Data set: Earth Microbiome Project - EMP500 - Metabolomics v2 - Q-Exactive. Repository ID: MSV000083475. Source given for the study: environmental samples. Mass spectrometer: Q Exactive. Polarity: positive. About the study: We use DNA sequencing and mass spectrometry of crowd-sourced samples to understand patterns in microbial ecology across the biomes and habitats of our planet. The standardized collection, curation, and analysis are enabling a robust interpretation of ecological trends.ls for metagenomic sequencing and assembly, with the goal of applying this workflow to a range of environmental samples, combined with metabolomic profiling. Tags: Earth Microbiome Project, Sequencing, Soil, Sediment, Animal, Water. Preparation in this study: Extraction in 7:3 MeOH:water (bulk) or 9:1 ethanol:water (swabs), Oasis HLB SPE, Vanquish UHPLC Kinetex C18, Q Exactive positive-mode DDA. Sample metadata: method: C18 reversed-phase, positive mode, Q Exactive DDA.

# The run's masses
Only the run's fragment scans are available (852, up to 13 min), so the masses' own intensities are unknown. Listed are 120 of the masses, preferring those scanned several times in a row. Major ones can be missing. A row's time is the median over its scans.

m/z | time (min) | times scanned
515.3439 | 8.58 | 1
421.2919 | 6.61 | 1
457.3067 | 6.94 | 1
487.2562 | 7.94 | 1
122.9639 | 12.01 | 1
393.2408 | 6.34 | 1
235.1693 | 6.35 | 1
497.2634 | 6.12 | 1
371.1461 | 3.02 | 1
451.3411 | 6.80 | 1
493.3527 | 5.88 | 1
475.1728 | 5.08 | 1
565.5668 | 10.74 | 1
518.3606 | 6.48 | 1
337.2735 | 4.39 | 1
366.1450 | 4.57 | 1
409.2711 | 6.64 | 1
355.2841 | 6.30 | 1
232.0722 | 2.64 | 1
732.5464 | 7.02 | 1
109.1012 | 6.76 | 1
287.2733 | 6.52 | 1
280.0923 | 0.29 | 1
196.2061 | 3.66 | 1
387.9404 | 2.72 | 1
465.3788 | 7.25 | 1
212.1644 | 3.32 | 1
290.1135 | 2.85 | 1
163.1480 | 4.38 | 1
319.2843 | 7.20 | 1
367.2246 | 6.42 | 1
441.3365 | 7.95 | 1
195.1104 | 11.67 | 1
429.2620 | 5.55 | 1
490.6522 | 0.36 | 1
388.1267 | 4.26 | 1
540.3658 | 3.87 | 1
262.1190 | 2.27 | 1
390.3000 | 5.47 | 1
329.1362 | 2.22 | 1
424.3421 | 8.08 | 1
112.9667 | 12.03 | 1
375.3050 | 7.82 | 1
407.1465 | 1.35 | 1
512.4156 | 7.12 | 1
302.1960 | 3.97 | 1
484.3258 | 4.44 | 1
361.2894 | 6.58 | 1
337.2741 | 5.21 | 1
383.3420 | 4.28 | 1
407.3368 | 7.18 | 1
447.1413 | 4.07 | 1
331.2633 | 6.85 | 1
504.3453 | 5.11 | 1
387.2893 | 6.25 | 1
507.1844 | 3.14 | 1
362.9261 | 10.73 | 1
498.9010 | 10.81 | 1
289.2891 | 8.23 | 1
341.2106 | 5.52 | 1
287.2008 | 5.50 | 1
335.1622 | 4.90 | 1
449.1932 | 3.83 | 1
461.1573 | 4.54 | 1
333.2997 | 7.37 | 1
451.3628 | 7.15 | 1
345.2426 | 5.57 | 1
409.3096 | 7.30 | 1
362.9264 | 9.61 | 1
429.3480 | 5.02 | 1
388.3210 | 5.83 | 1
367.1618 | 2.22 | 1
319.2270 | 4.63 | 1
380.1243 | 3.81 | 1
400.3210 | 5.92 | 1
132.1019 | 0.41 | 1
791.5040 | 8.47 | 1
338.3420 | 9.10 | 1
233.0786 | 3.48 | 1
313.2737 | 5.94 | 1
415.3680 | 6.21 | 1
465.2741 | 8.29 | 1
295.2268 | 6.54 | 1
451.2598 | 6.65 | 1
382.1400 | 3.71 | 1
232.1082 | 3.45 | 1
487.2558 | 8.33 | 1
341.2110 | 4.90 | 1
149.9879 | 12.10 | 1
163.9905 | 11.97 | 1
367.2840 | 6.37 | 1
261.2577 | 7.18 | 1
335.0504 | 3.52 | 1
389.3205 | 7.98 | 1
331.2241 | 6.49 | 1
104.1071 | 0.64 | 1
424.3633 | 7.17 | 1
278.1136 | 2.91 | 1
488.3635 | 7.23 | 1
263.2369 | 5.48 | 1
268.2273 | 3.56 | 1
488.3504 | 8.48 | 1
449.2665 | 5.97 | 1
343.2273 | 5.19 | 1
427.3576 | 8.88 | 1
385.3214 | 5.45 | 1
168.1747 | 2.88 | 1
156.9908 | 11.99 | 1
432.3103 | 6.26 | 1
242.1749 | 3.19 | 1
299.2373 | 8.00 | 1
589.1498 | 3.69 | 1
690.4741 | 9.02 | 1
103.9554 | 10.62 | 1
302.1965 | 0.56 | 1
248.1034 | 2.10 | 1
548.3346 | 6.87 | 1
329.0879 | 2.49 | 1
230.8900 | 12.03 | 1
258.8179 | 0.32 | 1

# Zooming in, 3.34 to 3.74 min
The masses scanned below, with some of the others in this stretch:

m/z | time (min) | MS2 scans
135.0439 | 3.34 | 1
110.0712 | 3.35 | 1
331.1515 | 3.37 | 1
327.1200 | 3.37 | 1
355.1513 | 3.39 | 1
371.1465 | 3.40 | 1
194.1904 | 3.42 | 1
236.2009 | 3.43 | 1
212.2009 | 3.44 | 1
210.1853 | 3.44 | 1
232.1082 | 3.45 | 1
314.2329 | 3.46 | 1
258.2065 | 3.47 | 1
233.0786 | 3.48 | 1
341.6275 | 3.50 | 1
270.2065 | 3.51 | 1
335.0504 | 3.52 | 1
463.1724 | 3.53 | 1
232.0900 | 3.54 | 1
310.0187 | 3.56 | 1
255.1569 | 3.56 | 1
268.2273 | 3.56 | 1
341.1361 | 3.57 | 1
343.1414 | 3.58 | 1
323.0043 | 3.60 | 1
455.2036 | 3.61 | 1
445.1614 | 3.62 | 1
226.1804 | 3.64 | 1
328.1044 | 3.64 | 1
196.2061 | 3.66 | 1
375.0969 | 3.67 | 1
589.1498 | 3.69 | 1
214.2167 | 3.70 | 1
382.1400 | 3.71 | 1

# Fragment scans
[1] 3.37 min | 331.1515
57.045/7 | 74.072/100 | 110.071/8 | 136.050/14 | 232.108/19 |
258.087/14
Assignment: Assigned ions: 258.087 C13H12N3O3+, 232.108 C12H14N3O2+, 136.050 C6H6N3O+. C15H19N6O3+; most likely C15H18N6O3 as [M+H]+. No structure assigned. Estimated probability 0.88. Class: Benzodioxoles.
Ranked candidates for C15H18N6O3 [M+H]+: 50% CNC(N)=NC(=O)Nc1nc(Cc2ccc3c(c2)OCO3)cn1C; 6% CN(C(=N)N)C(=O)Nc1nc(Cc2ccc3c(c2)OCO3)cn1C (in silico); 44% none of these

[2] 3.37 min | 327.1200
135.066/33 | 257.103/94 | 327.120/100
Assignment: Best ion formula, uncertain: C17H20NaO5+. This ion alone may not settle the call.

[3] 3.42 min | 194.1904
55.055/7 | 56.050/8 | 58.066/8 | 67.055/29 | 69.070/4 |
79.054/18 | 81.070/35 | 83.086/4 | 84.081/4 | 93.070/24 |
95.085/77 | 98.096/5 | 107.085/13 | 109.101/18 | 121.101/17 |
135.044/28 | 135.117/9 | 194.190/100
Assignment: Fragments: 95.085 C7H11+, 81.070 C6H9+, 67.055 C5H7+. Composition C13H24N+; not identified further. Estimated probability 0.99.

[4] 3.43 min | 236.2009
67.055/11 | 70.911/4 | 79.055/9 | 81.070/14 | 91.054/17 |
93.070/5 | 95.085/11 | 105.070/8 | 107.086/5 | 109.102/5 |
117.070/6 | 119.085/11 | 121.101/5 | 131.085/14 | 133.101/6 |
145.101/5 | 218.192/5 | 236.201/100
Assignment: Fragment formulas: 91.054 C7H7+, 81.070 C6H9+. Composition C15H26NO+; not identified further. Estimated probability 0.99.

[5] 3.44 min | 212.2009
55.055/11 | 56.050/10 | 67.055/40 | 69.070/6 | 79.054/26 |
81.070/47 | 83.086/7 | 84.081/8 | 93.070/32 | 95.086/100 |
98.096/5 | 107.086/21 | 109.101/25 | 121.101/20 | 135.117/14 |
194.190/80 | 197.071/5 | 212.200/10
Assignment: Assigned ions: 194.190 C13H24N+, 95.086 C7H11+, 93.070 C7H9+, 81.070 C6H9+, 79.054 C6H7+, 67.055 C5H7+. C13H26NO+; most likely C13H25NO as [M+H]+. No structure assigned. Estimated probability 0.92.

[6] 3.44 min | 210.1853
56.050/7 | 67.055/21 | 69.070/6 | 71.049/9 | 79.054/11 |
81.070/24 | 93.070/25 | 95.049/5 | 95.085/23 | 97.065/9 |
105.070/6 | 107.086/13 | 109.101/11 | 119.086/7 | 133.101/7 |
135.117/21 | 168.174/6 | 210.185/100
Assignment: Peaks explained: 95.085 C7H11+, 93.070 C7H9+, 81.070 C6H9+, 67.055 C5H7+. C13H24NO+; most likely C13H23NO as [M+H]+. No structure assigned. Estimated probability 0.78.

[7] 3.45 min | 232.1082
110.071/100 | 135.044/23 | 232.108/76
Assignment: C12H14N3O2+; most likely C12H13N3O2 as [M+H]+. No structure assigned. Estimated probability 0.98. Class: Benzodioxoles.
Ranked candidates for C12H13N3O2 [M+H]+: 22% Preclathridine A, Cn1cc(Cc2ccc3c(c2)OCO3)nc1N; 22% 4-(1,3-benzodioxol-5-ylmethyl)-5-methyl-1H-imidazol-2-amine, Cc1[nH]c(N)nc1Cc1ccc2c(c1)OCO2; 56% none of these

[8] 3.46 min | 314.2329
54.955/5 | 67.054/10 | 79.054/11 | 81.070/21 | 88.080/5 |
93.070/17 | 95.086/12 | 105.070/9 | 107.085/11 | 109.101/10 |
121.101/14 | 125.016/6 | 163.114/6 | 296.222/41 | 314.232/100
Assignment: Fragment formulas: 296.222 C17H30NO3+, 95.086 C7H11+, 93.070 C7H9+, 81.070 C6H9+. Composition C17H32NO4+; not identified further. Estimated probability 0.99.

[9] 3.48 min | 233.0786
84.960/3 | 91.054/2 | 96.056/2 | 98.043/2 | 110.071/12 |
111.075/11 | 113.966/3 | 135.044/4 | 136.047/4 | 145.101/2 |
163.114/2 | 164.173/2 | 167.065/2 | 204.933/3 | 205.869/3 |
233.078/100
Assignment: Best ion formula, uncertain: C11H14NaO4+. This scan alone may not settle the call.

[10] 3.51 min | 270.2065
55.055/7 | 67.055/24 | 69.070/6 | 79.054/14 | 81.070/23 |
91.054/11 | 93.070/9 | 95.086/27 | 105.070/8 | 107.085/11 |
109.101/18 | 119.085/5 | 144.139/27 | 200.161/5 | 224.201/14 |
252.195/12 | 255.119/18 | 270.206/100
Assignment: Assigned ions: 144.139 C8H18NO+, 95.086 C7H11+, 81.070 C6H9+, 67.055 C5H7+. Composition C15H28NO3+; not identified further. Estimated probability 1.00.

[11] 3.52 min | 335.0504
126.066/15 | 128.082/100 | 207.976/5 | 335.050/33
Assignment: Fragment formulas: 207.976 C9H7BrN+, 128.082 C5H10N3O+, 126.066 C5H8N3O+. C14H16BrN4O+; most likely C14H15BrN4O as [M+H]+. No structure assigned. Estimated probability 0.81. Class: Carboxylic acids and derivatives.
Ranked candidates for C14H15BrN4O [M+H]+: 16% CN1C(=N)N(C)C(Cc2c[nH]c3cc(Br)ccc23)C1=O; 14% CN=C1NC(Cc2c[nH]c3cc(Br)ccc23)C(=O)N1C; 70% none of these

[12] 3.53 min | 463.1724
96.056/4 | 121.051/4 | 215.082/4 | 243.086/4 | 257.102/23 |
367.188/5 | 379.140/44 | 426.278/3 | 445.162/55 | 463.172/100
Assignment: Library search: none. Formula: undetermined. Mass differences fit H2O to 445.162. Low-mass fragments fit 121.051 C5H5N4+, 96.056 C4H6N3+.

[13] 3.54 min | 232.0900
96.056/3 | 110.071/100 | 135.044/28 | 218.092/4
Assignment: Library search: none. Tentative formulas, best first: C12H14N3S+, score 0.54. If right, neutral C12H13N3S, [M+H]+.

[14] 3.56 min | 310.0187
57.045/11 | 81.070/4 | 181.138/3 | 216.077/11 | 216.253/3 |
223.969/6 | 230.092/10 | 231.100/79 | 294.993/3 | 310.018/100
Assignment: Fragments: 230.092 C12H12N3O2+, 216.077 C11H10N3O2+, 57.045 C2H5N2+. Best ion formula, uncertain: C12H13BrN3O2+. Estimated probability 0.58.

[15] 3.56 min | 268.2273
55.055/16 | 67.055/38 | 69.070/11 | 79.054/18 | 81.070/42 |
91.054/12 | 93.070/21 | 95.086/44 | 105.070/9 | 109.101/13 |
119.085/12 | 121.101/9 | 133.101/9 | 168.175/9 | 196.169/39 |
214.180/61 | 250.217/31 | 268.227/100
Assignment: Fragment formulas: 250.217 C16H28NO+, 214.180 C12H24NO2+, 196.169 C12H22NO+, 95.086 C7H11+, 81.070 C6H9+, 67.055 C5H7+. Composition C16H30NO2+; not identified further. Estimated probability 0.99.

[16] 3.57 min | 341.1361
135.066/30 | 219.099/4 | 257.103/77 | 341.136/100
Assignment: Assigned ions: 257.103 C13H13N4O2+, 219.099 C9H11N6O+, 135.066 C6H7N4+. C16H17N6O3+; most likely C16H16N6O3 as [M+H]+. No structure assigned. Estimated probability 0.74.
Ranked candidates for C16H16N6O3 [M+H]+: 14% clathridimine, CN1C(=N)NC(=Nc2nc(Cc3ccc4c(c3)OCO4)cn2C)C1=O; 5% Cc1noc(CNc2ncc(Cc3ccc4c(c3)OCO4)c(N)n2)n1 (in silico); 81% none of these

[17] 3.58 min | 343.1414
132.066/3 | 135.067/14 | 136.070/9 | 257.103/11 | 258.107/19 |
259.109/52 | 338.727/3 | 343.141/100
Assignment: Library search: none. Formula: undetermined. Low-mass fragments fit 135.067 C6H7N4+, 132.066 C5H10NO3+.

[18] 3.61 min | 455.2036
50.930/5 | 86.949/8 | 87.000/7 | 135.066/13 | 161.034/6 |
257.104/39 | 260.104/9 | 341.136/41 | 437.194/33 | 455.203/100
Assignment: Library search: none. Tentative formulas, best first: C22H27N6O5+, score 0.60. If right, neutral C22H26N6O5, [M+H]+. Assuming C22H27N6O5+: assigned product ions: 437.194 C22H25N6O4+, 341.136 C16H17N6O3+, 260.104 C13H14N3O3+, 161.034 C8H5N2O2+, 135.066 C6H7N4+. Mass differences fit H2O to 437.194.

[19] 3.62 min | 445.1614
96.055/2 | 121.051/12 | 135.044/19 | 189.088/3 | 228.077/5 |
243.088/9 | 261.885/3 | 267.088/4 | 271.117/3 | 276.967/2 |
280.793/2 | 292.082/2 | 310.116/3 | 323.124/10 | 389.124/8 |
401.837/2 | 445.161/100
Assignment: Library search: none. Formula: undetermined. Low-mass fragments fit 121.051 C5H5N4+, 96.055 C4H6N3+.

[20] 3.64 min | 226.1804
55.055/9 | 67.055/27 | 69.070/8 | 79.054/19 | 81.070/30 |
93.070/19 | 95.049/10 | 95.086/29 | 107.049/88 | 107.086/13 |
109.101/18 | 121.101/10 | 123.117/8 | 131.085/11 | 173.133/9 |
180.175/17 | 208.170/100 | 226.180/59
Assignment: Composition C13H24NO2+; not identified further. Estimated probability 1.00.

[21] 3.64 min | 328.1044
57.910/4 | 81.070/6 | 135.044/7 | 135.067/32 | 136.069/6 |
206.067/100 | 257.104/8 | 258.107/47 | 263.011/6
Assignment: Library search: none. Formula: undetermined. Low-mass fragments fit 135.067 C6H7N4+, 81.070 C6H9+.

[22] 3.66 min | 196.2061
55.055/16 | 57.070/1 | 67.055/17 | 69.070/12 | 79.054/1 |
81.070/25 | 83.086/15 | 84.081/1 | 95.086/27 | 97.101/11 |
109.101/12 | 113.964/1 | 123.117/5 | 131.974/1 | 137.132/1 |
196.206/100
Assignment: Assigned product ions: 95.086 C7H11+, 81.070 C6H9+, 67.055 C5H7+. Composition C13H26N+; not identified further. Estimated probability 1.00.

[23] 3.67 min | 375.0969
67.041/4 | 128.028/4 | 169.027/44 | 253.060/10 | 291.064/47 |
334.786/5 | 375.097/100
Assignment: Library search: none. Tentative formulas, best first: C13H19N4O7S+, score 0.18.

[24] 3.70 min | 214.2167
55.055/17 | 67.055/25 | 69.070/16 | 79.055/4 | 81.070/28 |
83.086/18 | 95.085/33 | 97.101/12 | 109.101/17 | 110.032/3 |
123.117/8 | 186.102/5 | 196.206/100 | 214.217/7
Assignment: Fragments: 196.206 C13H26N+, 95.085 C7H11+, 81.070 C6H9+, 67.055 C5H7+. C13H28NO+; most likely C13H27NO as [M+H]+. No structure assigned. Estimated probability 0.99.

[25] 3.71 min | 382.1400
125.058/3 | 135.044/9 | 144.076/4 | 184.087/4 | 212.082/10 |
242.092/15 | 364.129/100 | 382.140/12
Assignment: C20H20N3O5+; most likely C20H19N3O5 as [M+H]+. No structure assigned. Estimated probability 0.96. Class: Benzodioxoles.

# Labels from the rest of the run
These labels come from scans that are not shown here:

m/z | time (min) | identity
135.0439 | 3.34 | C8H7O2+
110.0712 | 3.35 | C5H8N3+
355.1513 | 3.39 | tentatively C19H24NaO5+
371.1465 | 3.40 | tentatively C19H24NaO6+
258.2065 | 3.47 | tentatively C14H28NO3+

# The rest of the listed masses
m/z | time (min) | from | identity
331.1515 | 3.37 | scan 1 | probably C15H18N6O3 [M+H]+
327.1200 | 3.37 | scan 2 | tentatively C17H20NaO5+
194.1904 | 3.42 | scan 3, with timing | probably [M+H-H2O]+ of the molecule that gives 212.2009 (C13H25NO)
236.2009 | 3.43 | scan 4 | C15H26NO+
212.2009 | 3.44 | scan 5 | probably C13H25NO [M+H]+
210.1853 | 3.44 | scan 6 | probably C13H23NO [M+H]+
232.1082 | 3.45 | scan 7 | probably C12H13N3O2 [M+H]+
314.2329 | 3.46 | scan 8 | C17H32NO4+
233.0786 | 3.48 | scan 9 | tentatively C11H14NaO4+
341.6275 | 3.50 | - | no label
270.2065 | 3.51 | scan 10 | C15H28NO3+
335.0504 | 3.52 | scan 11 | probably C14H15BrN4O [M+H]+
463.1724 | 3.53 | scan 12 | no label
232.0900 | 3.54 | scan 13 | no label
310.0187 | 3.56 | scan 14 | tentatively C12H13BrN3O2+
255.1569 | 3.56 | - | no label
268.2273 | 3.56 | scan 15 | C16H30NO2+
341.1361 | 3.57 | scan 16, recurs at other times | probably C16H16N6O3 [M+H]+ (perhaps background, or a peak's tail)
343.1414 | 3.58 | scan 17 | no label
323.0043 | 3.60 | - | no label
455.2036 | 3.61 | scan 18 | no label
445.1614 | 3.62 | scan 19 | no label
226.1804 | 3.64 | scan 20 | C13H24NO2+
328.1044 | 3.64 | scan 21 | no label
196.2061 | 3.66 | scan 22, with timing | probably [M+H-H2O]+ of the molecule that gives 214.2167 (C13H27NO)
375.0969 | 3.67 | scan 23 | no label
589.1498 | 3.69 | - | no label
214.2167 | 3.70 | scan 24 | probably C13H27NO [M+H]+
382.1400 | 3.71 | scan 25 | probably C20H19N3O5 [M+H]+

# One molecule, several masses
- At 3.44 min, 2 masses probably come from one molecule, C13H25NO: 212.2009 [M+H]+ and 194.1904 [M+H-H2O]+.
- At 3.70 min, 2 masses probably come from one molecule, C13H27NO: 214.2167 [M+H]+ and 196.2061 [M+H-H2O]+.